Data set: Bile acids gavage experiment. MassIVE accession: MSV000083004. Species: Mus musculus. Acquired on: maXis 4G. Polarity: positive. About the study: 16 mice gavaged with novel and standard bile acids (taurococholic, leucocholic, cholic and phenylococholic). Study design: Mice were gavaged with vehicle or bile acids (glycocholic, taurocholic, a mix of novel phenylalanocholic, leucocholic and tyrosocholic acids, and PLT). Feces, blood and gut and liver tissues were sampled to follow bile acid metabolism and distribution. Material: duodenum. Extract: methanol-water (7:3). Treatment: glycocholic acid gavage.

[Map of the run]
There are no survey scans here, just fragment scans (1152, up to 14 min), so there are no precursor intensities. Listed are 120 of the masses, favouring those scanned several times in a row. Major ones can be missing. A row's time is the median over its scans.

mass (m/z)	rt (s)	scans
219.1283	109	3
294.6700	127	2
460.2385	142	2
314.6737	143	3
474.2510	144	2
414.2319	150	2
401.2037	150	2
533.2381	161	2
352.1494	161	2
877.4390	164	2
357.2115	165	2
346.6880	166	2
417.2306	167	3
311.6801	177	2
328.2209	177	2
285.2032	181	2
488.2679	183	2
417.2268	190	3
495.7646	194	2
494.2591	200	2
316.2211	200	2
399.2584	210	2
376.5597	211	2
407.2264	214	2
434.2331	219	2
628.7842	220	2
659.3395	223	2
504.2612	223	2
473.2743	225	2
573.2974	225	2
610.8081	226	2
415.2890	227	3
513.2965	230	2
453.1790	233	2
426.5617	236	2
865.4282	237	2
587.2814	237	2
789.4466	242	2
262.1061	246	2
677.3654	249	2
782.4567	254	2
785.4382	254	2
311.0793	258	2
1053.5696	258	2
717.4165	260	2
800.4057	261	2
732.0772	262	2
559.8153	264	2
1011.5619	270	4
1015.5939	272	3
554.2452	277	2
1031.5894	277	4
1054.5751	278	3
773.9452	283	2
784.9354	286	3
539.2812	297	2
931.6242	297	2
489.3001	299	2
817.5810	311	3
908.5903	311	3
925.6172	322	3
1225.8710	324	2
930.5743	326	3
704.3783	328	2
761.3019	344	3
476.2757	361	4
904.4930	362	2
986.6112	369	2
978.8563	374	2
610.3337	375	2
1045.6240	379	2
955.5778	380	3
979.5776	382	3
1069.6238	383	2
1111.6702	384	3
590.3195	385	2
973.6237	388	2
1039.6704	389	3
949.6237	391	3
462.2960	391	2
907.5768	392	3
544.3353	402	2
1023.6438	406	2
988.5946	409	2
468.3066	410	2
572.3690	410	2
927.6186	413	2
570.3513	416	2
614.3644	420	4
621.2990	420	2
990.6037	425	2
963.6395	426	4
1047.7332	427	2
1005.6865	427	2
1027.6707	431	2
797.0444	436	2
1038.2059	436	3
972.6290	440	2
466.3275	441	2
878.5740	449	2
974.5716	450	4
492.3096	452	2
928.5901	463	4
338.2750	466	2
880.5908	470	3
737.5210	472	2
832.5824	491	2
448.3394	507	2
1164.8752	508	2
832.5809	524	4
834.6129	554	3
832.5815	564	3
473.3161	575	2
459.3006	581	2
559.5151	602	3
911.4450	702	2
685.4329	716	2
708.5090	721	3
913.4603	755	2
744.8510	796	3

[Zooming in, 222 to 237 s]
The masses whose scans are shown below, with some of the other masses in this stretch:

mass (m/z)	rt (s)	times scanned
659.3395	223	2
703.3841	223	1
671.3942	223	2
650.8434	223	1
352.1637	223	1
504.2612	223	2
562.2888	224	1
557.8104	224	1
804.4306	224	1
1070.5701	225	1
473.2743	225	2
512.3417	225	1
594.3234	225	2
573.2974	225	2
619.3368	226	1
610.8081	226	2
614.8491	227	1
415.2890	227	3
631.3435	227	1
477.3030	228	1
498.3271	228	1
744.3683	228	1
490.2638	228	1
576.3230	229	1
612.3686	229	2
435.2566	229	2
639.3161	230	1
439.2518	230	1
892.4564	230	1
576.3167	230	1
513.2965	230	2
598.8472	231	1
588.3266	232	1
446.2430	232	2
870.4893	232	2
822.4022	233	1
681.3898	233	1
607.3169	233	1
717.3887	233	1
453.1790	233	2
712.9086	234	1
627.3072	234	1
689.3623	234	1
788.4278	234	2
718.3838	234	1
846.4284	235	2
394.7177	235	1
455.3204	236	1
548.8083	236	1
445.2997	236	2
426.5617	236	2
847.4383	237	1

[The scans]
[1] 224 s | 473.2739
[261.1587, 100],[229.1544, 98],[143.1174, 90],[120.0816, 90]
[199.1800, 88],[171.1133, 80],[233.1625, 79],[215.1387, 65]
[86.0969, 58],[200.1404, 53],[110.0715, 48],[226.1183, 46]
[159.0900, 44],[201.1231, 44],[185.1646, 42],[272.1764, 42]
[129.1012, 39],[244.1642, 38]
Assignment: Best ion formula, uncertain: C25H37N4O5+. Estimated probability 0.52.
Assigned peaks:
- 86.0969: C5H12N+
- 110.0715: C5H8N3+
- 120.0816: C8H10N+
- 129.1012: C6H13N2O+
- 143.1174: C7H15N2O+
- 171.1133: C8H15N2O2+
- 185.1646: C10H21N2O+
- 199.1800: C11H23N2O+
- 201.1231: C9H17N2O3+
- 215.1387: C10H19N2O3+
- 226.1183: C10H16N3O3+
- 229.1544: C11H21N2O3+
- 261.1587: C15H21N2O2+

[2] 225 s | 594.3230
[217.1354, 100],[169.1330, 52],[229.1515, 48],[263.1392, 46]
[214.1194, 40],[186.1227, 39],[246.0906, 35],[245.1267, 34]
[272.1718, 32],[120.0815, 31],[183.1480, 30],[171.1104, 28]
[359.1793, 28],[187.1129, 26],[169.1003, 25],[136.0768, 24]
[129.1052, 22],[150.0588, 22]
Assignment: Small ions: 169.1003 C13H13+. Formula: undetermined. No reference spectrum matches.

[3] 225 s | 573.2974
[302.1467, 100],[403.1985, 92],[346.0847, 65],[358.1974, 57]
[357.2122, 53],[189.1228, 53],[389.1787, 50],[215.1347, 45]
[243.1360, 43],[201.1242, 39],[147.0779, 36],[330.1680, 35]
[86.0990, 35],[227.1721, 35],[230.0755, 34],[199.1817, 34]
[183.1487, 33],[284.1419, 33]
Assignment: Formula: undetermined. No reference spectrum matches.

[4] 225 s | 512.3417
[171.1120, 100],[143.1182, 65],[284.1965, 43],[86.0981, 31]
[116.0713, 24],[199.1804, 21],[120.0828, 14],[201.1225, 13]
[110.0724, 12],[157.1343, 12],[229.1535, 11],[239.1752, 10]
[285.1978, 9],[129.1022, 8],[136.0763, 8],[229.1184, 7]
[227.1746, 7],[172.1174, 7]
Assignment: Likely formula C25H45N5O6 ([M+H]+, ion C25H46N5O6+). Estimated probability 0.87.
Assigned peaks:
- 116.0713: C5H10NO2+
- 129.1022: C6H13N2O+
- 136.0763: C8H10NO+
- 143.1182: C7H15N2O+
- 157.1343: C8H17N2O+
- 171.1120: C8H15N2O2+
- 199.1804: C11H23N2O+
- 201.1225: C9H17N2O3+
- 227.1746: C12H23N2O2+
- 229.1184: C10H17N2O4+
- 229.1535: C11H21N2O3+
- 239.1752: C13H23N2O2+
- 284.1965: C14H26N3O3+

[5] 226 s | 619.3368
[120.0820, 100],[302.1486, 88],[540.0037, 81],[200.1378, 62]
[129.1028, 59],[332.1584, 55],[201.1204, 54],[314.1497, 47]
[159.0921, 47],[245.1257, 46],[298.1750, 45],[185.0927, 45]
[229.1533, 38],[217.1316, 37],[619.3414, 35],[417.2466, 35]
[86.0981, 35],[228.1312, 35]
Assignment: Small ions: 159.0921 C10H11N2+. Often a marker: 159.0921 (tryptophan immonium); isomers are possible. Formula: undetermined. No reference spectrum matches.

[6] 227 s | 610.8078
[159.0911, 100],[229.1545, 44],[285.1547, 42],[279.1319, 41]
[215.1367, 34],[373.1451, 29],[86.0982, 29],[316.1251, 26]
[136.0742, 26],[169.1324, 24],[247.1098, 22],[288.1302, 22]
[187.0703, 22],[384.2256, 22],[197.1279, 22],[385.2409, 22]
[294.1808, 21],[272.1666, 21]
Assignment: Small ions: 159.0911 C10H11N2+. Often a marker: 159.0911 (tryptophan immonium); isomers are possible. Formula: undetermined. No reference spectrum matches.

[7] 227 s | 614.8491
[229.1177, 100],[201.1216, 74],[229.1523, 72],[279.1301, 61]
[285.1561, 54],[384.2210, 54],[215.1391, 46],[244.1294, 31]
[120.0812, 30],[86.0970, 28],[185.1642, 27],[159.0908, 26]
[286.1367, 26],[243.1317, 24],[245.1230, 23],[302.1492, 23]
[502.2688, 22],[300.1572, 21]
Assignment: Small ions: 120.0812 C8H10N+. Often a marker: 120.0812 (phenylalanine immonium); isomers are possible. Formula: undetermined. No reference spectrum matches.

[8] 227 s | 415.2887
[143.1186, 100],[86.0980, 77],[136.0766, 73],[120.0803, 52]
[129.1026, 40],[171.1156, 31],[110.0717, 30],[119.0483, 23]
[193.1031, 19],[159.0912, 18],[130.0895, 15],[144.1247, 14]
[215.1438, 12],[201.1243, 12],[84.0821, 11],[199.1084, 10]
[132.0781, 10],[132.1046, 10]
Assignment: Best ion formula, uncertain: C20H39N4O5+. This scan alone may not settle the call. Estimated probability 0.54.
Assigned peaks:
- 110.0717: C5H8N3+
- 119.0483: C8H7O+
- 120.0803: C8H10N+
- 129.1026: C6H13N2O+
- 143.1186: C7H15N2O+
- 159.0912: C10H11N2+
- 171.1156: C13H15+
- 199.1084: C9H15N2O3+
- 215.1438: C15H19O+

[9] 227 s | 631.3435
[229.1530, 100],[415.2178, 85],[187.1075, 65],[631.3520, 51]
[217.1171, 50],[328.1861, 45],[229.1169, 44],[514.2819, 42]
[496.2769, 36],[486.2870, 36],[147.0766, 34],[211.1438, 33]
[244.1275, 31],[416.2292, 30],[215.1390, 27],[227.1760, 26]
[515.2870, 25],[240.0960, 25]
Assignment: Small ions: 147.0766 C5H11N2O3+. Formula: undetermined. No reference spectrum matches.

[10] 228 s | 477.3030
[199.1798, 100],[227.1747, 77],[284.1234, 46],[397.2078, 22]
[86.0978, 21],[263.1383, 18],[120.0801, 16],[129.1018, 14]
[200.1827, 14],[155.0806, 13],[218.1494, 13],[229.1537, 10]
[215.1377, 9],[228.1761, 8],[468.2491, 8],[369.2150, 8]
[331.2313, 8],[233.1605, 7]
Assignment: Small ions: 129.1018 C6H13N2O+, 120.0801 C8H10N+. Often a marker: 120.0801 (phenylalanine immonium); isomers are possible. Formula: undetermined. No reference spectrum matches.

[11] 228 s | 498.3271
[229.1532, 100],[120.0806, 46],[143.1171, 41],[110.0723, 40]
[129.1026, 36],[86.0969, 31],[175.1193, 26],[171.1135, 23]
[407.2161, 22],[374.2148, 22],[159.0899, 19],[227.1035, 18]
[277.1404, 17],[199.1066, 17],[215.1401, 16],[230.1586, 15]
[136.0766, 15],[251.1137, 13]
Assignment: Best ion formula, uncertain: C24H44N5O6+. This scan alone may not settle the call. Estimated probability 0.77.
Assigned peaks:
- 86.0969: C5H12N+
- 120.0806: C8H10N+
- 129.1026: C6H13N2O+
- 143.1171: C7H15N2O+
- 171.1135: C8H15N2O2+
- 175.1193: C6H15N4O2+
- 251.1137: C11H15N4O3+
- 374.2148: C16H30N4O6+•

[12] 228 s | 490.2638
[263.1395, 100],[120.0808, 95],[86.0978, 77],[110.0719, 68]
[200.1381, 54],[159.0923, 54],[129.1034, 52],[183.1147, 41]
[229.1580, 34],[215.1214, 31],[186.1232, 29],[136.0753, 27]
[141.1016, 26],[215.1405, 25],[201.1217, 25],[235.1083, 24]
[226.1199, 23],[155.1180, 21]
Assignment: Best ion formula, uncertain: C24H36N5O6+. Estimated probability 0.56.
Assigned peaks:
- 110.0719: C5H8N3+
- 120.0808: C8H10N+
- 136.0753: C8H10NO+
- 141.1016: C7H13N2O+
- 155.1180: C8H15N2O+
- 159.0923: C10H11N2+
- 186.1232: C8H16N3O2+
- 215.1405: C13H17N3+•
- 226.1199: C12H18O4+•
- 229.1580: C16H21O+
- 235.1083: C12H15N2O3+
- 263.1395: C14H19N2O3+

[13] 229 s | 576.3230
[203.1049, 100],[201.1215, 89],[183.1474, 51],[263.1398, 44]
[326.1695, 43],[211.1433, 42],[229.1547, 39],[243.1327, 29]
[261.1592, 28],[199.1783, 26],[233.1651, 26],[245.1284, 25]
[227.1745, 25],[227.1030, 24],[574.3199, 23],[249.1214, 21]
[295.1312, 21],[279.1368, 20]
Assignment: Formula: undetermined. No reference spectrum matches.

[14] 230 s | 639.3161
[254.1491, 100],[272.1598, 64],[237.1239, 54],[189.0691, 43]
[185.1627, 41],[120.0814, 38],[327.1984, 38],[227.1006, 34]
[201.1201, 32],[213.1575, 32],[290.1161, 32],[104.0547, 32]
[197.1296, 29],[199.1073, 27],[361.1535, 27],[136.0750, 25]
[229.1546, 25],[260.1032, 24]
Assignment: Likely formula C29H46N6O8S ([M+H]+, ion C29H47N6O8S+). This scan alone may not settle the call. Estimated probability 0.77.
Assigned peaks:
- 120.0814: C8H10N+
- 136.0750: C8H10NO+
- 199.1073: C9H15N2O3+
- 229.1546: C11H21N2O3+
- 237.1239: C12H17N2O3+
- 254.1491: C12H20N3O3+
- 260.1032: C13H14N3O3+
- 272.1598: C12H22N3O4+
- 361.1535: C14H25N4O5S+

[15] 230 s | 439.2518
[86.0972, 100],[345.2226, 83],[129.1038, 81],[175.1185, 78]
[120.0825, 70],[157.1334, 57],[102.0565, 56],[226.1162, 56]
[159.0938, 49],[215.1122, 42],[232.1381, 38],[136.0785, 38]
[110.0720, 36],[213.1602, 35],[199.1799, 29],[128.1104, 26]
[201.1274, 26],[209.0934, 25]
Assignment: Small ions: 157.1334 C8H17N2O+. Formula: undetermined. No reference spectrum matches.

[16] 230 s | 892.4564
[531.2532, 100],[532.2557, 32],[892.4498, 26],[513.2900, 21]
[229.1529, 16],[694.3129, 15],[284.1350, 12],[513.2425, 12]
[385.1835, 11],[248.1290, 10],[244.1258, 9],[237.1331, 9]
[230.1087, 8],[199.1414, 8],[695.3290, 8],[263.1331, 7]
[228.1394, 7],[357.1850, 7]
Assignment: Best ion formula, uncertain: C44H62N9O11+. This scan alone may not settle the call. Estimated probability 0.68.
Possible structures for C44H61N9O11 [M+H]+ (probability):
- CC(C)C(N)C(=O)NC(C(=O)NC(Cc1ccc(O)cc1)C(=O)N1CCCC1C(=O)NC(Cc1c[nH]c2ccccc12)C(=O)NC(C(=O)NC(CCC(N)=O)C(=O)O)C(C)O)C(C)C, p=47%
- other, p=53%
Assigned peaks:
- 237.1331: C10H21O6+
- 284.1350: C11H18N5O4+
- 385.1835: C15H25N6O6+
- 695.3290: C36H47N4O10+
- 892.4498: precursor

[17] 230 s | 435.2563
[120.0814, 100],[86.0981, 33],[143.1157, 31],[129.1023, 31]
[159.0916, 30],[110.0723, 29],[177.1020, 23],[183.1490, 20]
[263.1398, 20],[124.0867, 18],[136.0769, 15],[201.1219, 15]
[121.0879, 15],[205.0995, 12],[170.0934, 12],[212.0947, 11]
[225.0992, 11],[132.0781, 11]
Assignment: Small ions: 159.0916 C10H11N2+, 129.1023 C6H13N2O+, 124.0867 C6H10N3+. Often a marker: 159.0916 (tryptophan immonium); isomers are possible. Formula: undetermined. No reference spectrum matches.

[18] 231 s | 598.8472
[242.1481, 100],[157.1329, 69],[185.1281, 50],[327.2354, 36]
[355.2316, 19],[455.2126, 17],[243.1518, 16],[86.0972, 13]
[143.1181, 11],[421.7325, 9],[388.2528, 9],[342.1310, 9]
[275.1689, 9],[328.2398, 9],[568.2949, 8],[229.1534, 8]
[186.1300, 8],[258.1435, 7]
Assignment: Small ions: 143.1181 C7H15N2O+. Formula: undetermined. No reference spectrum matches.

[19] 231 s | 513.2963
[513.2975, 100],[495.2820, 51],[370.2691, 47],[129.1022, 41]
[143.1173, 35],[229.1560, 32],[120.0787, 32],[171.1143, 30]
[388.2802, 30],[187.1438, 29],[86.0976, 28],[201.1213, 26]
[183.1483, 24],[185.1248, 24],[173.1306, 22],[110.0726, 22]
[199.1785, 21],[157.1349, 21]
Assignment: Small ions: 129.1022 C6H13N2O+. Formula: undetermined. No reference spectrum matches.

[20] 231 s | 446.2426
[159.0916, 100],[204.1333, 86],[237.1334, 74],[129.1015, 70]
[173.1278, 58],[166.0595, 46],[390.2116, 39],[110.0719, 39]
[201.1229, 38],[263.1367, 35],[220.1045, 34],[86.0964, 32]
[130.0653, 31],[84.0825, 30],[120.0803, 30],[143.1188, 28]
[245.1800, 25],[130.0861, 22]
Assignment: Small ions: 159.0916 C10H11N2+, 130.0861 C6H12NO2+, 130.0653 C9H8N+, 120.0803 C8H10N+, 86.0964 C5H12N+. Often a marker: 159.0916 (tryptophan immonium), 130.0653 (indole methylene), 120.0803 (phenylalanine immonium); isomers are possible. Formula: undetermined. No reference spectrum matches.

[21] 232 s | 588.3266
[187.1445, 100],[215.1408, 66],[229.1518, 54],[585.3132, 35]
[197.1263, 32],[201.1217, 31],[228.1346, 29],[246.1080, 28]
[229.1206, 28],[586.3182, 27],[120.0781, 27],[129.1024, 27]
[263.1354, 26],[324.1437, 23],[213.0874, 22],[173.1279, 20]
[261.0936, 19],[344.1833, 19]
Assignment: Small ions: 129.1024 C6H13N2O+. Formula: undetermined. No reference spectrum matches.

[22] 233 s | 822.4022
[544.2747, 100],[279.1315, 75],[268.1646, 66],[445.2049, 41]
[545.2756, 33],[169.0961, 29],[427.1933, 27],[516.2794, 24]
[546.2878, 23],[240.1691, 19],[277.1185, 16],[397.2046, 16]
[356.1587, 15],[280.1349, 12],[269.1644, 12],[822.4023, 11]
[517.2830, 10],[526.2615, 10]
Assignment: Likely formula C41H55N7O11 ([M+H]+, ion C41H56N7O11+). Estimated probability 0.86.
Assigned peaks:
- 169.0961: C8H13N2O2+
- 240.1691: C10H20N6O+•
- 268.1646: C13H22N3O3+
- 269.1644: C17H21N2O+
- 397.2046: C13H29N6O8+
- 526.2615: C22H36N7O8+
- 546.2878: C22H40N7O9+
- 822.4023: precursor

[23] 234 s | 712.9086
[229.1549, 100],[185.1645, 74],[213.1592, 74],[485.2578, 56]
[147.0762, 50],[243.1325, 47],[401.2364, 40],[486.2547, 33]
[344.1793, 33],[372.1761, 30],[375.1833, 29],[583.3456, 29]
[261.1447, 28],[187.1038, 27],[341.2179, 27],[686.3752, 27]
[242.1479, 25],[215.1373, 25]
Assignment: Small ions: 147.0762 C5H11N2O3+. Formula: undetermined. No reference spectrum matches.

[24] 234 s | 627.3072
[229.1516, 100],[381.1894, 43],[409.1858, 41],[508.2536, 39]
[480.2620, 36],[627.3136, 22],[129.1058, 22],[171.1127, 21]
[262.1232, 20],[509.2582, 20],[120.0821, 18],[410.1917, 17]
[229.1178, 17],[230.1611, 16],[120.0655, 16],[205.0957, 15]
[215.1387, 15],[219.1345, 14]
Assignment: Small ions: 171.1127 C8H15N2O2+, 120.0655 C4H10NO3+. Formula: undetermined. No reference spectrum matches.

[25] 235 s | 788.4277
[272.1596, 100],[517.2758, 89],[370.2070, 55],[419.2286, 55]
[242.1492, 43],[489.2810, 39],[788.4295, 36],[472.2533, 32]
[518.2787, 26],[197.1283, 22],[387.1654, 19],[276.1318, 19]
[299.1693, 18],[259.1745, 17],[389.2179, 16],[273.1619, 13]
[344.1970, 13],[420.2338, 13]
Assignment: Best ion formula, uncertain: C37H58N9O10+. Estimated probability 0.53.
Assigned peaks:
- 197.1283: C10H17N2O2+
- 242.1492: C11H20N3O3+
- 272.1596: C12H22N3O4+
- 276.1318: C10H14N9O+
- 299.1693: C12H27O8+
- 344.1970: C19H26N3O3+
- 788.4295: precursor

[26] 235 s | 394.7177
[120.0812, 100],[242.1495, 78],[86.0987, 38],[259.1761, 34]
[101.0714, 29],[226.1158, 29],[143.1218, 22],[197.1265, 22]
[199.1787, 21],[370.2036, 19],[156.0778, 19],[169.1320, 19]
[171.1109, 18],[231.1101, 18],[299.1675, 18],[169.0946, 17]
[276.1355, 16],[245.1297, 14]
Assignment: Small ions: 120.0812 C8H10N+, 101.0714 C4H9N2O+. Often a marker: 120.0812 (phenylalanine immonium); isomers are possible. Formula: undetermined. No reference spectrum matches.

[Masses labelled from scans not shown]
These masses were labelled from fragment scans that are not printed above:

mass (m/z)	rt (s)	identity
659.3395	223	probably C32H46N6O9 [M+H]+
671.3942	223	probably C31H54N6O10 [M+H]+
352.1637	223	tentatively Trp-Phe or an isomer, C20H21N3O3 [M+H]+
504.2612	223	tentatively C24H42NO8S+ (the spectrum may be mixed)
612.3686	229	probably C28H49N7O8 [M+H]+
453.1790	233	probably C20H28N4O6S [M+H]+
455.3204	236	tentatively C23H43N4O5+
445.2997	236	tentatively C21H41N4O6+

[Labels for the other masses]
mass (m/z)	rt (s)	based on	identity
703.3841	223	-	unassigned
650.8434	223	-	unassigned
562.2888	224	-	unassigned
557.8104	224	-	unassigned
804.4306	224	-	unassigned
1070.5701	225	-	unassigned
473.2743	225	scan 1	tentatively C25H37N4O5+
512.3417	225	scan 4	probably C25H45N5O6 [M+H]+
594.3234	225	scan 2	unassigned
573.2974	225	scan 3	unassigned
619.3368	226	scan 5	unassigned
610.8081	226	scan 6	unassigned
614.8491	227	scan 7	unassigned
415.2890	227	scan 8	tentatively C20H39N4O5+
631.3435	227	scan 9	unassigned
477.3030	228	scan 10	unassigned
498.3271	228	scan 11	tentatively C24H44N5O6+
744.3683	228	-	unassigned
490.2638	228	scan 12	tentatively C24H36N5O6+
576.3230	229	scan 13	unassigned
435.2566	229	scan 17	unassigned
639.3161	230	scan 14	probably C29H46N6O8S [M+H]+
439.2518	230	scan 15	unassigned
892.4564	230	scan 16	tentatively C44H62N9O11+
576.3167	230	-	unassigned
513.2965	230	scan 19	unassigned
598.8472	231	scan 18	unassigned
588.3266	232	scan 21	unassigned
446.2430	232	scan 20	unassigned
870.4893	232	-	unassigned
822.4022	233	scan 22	probably C41H55N7O11 [M+H]+
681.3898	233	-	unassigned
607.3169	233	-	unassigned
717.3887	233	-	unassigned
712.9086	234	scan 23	unassigned
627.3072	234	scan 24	unassigned
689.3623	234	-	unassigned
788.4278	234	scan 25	tentatively C37H58N9O10+
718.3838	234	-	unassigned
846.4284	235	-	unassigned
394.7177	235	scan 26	unassigned
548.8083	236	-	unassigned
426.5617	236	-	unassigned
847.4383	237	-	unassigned